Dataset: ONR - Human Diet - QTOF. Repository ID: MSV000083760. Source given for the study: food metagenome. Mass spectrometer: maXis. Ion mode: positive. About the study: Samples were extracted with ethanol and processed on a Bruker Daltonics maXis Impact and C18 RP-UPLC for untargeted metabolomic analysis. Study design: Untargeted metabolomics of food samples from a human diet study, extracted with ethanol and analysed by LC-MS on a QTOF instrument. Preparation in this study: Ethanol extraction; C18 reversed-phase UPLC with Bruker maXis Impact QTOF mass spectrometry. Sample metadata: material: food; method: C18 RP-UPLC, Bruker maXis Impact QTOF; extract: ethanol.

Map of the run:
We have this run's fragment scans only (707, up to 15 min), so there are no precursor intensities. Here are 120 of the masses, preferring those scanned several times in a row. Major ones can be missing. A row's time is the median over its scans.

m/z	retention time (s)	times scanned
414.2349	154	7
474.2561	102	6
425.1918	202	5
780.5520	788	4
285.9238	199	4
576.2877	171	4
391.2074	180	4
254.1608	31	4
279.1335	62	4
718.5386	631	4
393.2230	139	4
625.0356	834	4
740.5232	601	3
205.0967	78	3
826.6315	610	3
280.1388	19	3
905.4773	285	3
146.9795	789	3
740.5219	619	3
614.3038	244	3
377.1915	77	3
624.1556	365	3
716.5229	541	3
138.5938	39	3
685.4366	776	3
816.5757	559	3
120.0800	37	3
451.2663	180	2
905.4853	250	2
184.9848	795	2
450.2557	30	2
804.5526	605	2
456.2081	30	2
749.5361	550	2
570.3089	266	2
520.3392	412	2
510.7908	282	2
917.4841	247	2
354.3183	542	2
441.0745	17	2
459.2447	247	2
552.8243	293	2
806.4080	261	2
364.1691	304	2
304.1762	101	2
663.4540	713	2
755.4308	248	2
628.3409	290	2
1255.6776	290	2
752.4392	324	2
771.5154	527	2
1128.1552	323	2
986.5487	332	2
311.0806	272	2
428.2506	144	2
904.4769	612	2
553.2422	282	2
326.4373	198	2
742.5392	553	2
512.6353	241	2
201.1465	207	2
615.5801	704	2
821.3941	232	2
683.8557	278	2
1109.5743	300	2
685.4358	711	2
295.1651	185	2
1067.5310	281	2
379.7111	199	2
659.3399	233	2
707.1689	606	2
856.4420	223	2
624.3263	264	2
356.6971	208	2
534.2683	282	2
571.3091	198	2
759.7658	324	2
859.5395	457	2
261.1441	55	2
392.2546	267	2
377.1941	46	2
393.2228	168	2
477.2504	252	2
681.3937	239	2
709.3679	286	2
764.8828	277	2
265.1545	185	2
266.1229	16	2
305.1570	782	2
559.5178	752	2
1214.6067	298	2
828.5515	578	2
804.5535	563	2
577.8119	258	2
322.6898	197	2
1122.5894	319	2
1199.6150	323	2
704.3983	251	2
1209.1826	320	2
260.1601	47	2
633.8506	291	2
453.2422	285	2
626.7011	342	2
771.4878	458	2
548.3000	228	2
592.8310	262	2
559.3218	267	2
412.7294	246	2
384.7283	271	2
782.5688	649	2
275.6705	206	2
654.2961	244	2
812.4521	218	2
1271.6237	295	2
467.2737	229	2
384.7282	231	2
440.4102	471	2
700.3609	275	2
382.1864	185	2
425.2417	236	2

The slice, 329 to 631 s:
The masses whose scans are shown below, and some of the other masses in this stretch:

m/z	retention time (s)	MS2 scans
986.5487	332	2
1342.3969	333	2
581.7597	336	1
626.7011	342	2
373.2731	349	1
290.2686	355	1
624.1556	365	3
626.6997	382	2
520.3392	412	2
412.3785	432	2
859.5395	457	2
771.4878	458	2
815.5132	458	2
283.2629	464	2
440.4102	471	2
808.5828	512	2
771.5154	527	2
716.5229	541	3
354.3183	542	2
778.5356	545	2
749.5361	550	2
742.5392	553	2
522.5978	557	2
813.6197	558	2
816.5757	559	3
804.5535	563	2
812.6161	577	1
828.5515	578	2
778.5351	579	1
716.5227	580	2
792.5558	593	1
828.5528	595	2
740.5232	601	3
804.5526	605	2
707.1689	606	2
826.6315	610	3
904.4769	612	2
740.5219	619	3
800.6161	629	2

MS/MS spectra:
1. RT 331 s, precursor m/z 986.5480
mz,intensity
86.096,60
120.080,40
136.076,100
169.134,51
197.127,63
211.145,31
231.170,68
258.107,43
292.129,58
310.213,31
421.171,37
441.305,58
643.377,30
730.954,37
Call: Fragments with one fitting formula: 169.134 C9H17N2O+, 136.076 C8H10NO+, 120.080 C8H10N+, 86.096 C5H12N+. No confident formula. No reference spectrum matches.

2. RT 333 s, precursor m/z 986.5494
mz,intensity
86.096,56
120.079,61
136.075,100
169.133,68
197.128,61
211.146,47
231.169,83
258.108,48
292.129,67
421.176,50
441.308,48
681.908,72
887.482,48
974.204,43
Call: Fragments with one fitting formula: 169.133 C9H17N2O+, 86.096 C5H12N+. No confident formula. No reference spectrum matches.

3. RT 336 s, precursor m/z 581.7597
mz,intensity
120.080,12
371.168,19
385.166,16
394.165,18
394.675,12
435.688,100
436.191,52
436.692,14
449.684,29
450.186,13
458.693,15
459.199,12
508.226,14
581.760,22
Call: Fragments with one fitting formula: 120.080 C8H10N+. No confident formula. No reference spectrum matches.

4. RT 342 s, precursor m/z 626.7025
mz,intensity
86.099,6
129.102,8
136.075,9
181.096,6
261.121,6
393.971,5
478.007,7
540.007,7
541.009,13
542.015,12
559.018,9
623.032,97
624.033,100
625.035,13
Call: Fragments with one fitting formula: 129.102 C6H13N2O+. No confident formula. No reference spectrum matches.

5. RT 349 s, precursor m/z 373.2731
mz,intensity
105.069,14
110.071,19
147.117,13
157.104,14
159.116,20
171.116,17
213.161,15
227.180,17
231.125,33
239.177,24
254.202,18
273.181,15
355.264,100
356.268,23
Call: cholic acid, CC(CCC(=O)O)C1CCC2C3C(O)CC4CC(O)CCC4(C)C3CC(O)C12C or a close isomer (C24H40O5, [M+H-2H2O]+). (p = 0.98). Class: Steroids and steroid derivatives.
Ranked candidates for C24H40O5 [M+H-2H2O]+:
cholic acid, CC(CCC(=O)O)C1CCC2C3C(O)CC4CC(O)CCC4(C)C3CC(O)C12C: 48%
CC(CCC(=O)O)C1C(O)CC2C3C(O)CC4CCCCC4(C)C3CC(O)C21C: 9%
3alpha,12alpha,15alpha-Trihydroxy-5beta-cholan-24-oic Acid, CC(CCC(=O)O)C1CC(O)C2C3CCC4CC(O)CCC4(C)C3CC(O)C12C: 5%
CC(CCC(=O)O)C1CC2C3C(O)CC4CC(O)CCC4(C)C3CC(O)C2(C)C1: 5%
other: 33%
Annotated peaks:
105.069 = C8H9+
147.117 = C11H15+
159.116 = C12H15+
171.116 = C13H15+
213.161 = C16H21+ loss of C8H16O3
239.177 = C18H23+ loss of C6H14O3
254.202 = C19H26+•
355.264 = C24H35O2+ loss of H2O

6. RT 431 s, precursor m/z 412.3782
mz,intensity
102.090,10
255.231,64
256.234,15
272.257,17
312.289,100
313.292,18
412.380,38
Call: Ion C25H50NO3+, likely [M+H]+ of C25H49NO3; structure open. (p = 0.88). Class: Fatty Acyls.
Ranked candidates for C25H49NO3 [M+H]+:
CCCCCCCCCCCCCC(=O)OCCN1C(C)(C)CC(O)CC1(C)C (in silico): 18%
other: 82%
Annotated peaks:
255.231 = C16H31O2+ loss of C9H19NO
272.257 = C16H34NO2+ loss of C9H16O
312.289 = C19H38NO2+ loss of C6H12O
412.380 = precursor

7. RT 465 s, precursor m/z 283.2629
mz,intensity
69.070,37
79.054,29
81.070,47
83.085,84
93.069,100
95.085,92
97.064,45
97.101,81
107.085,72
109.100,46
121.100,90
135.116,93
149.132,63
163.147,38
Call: Ion C18H35O2+, likely [M+H]+ of C18H34O2; structure open. (p = 0.86). Class: Fatty Acyls.
Annotated peaks:
69.070 = C5H9+
79.054 = C6H7+
81.070 = C6H9+
83.085 = C6H11+
93.069 = C7H9+
95.085 = C7H11+ loss of C11H24O2
97.064 = C6H9O+ loss of C12H26O
97.101 = C7H13+ loss of C11H22O2
107.085 = C8H11+
109.100 = C8H13+ loss of C10H22O2
121.100 = C9H13+
135.116 = C10H15+
149.132 = C11H17+

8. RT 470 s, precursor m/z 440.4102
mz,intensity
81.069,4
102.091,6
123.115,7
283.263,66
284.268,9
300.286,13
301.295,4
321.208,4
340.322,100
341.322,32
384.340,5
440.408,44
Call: Ion C27H54NO3+, likely [M+H]+ of C27H53NO3; structure open. (p = 0.93).
Ranked candidates for C27H53NO3 [M+H]+:
CCCCCCCCCCCCCCCC(=O)OCCN1C(C)(C)CC(O)CC1(C)C (in silico): 20%
other: 80%
Annotated peaks:
81.069 = C6H9+
102.091 = C5H12NO+
283.263 = C18H35O2+ loss of C9H19NO
300.286 = C18H38NO2+ loss of C9H16O
340.322 = C21H42NO2+ loss of C6H12O
440.408 = precursor

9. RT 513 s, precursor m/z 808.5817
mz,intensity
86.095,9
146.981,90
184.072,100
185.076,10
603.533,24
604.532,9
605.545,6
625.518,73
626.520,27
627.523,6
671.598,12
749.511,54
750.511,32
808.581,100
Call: Probably PC 38:5, C46H82NO8P, as [M+H]+. A better scan would help confirm this. (p = 0.72).
Annotated peaks:
86.095 = C5H12N+
184.072 = C5H15NO4P+
603.533 = C39H71O4+
605.545 = C39H73O4+
671.598 = C44H79O4+ loss of C2H4NO4P
749.511 = C43H74O8P+ loss of C3H9N
750.511 = C43H75O8P+•
808.581 = precursor

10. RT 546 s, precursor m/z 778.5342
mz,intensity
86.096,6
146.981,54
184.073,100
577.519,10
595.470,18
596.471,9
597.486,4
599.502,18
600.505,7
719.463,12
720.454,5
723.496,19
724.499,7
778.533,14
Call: Lipid PC 36:6 (C44H76NO8P, [M+H]+); chains and positions are not fixed. (p = 0.96).
Annotated peaks:
86.096 = C5H12N+
184.073 = C5H15NO4P+
599.502 = C39H67O4+ loss of C5H10NO4P
719.463 = C41H68O8P+ loss of C3H9N
720.454 = C40H67NO8P+ loss of C4H10
778.533 = precursor

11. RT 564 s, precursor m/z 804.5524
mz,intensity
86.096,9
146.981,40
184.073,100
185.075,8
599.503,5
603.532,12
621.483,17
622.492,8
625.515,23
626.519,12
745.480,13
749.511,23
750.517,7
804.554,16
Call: Probably PC 38:7, C46H78NO8P, as [M+H]+. (p = 0.90).
Annotated peaks:
86.096 = C5H12N+
184.073 = C5H15NO4P+
603.532 = C39H71O4+
745.480 = C43H70O8P+ loss of C3H9N
804.554 = precursor

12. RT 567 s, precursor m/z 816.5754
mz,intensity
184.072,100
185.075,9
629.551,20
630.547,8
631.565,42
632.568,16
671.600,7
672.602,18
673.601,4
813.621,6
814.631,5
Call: PS 38:2, C44H82NO10P, [M+H]+; phosphatidylserine by its class-specific fragments. Sum composition; the individual chains are not resolved.
Annotated peaks:
629.551 = C41H73O4+ loss of C3H10NO6P
631.565 = C41H75O4+ loss of C3H8NO6P

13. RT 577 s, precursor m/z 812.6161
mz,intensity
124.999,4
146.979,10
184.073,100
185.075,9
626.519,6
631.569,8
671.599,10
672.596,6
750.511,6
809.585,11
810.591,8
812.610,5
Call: Ion formula C46H87NO8P+; adduct and structure open. (p = 0.99). Class: Glycerophospholipids.
Annotated peaks:
124.999 = C2H6O4P+
184.073 = C5H15NO4P+
812.610 = precursor

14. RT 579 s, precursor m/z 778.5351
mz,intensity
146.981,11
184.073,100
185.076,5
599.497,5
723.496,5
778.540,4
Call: Lipid PC 36:6 (C44H76NO8P, [M+H]+); chains and positions are not fixed. (p = 0.98).
Annotated peaks:
184.073 = C5H15NO4P+
599.497 = C39H67O4+ loss of C5H10NO4P
778.540 = precursor

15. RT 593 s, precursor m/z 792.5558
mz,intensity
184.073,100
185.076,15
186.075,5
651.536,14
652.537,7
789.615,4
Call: Ion formula C45H79NO8P+; adduct and structure open. (p = 0.97). Class: Glycerophospholipids.
Annotated peaks:
184.073 = C5H15NO4P+

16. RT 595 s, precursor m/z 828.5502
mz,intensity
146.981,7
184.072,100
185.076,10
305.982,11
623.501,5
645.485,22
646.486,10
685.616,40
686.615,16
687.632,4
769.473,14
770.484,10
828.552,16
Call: Ion formula probably C46H80NNaO8P+. (p = 0.85).
Annotated peaks:
146.981 = C2H5NaO4P+
769.473 = C43H71NaO8P+ loss of C3H9N
770.484 = C43H72NaO8P+•
828.552 = precursor

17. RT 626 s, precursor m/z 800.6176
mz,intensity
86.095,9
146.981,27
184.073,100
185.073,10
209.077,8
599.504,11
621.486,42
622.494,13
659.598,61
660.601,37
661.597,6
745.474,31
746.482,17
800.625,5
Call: Ion formula C45H87NO8P+; adduct and structure open. (p = 1.00). Class: Glycerophospholipids.
Annotated peaks:
86.095 = C5H12N+
184.073 = C5H15NO4P+
622.494 = C37H69NO4P+ loss of C8H18O4
659.598 = C43H79O4+ loss of C2H8NO4P
660.601 = C39H83NO4P+ loss of C6H4O4

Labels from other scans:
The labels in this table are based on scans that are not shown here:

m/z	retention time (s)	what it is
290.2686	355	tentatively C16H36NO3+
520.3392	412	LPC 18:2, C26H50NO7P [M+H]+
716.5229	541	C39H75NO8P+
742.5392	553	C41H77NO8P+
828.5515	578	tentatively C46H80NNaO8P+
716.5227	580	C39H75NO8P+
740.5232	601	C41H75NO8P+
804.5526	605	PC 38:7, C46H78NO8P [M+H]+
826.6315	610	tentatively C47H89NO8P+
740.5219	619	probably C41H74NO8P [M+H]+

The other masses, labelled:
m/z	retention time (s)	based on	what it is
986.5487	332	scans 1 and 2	unknown
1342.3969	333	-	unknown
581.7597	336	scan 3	unknown
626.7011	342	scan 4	unknown
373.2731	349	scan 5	cholic acid or an isomer, C24H40O5 [M+H-2H2O]+
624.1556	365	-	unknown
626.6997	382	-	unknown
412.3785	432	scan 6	probably C25H49NO3 [M+H]+
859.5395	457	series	likely an ethoxylated polymer, in a series with steps of C2H4O
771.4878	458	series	likely an ethoxylated polymer, in a series with steps of C2H4O
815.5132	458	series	likely an ethoxylated polymer, in a series with steps of C2H4O
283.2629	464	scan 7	probably C18H34O2 [M+H]+
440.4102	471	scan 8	probably C27H53NO3 [M+H]+
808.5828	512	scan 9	likely PC 38:5, C46H82NO8P [M+H]+
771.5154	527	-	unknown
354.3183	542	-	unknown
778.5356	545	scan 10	PC 36:6, C44H76NO8P [M+H]+
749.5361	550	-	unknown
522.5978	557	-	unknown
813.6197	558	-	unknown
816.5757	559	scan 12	PS 38:2, C44H82NO10P [M+H]+
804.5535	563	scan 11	likely PC 38:7, C46H78NO8P [M+H]+
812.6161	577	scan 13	C46H87NO8P+
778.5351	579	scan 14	PC 36:6, C44H76NO8P [M+H]+
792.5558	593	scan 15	C45H79NO8P+
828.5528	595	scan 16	tentatively C46H80NNaO8P+
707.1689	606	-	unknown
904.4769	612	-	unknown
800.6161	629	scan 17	C45H87NO8P+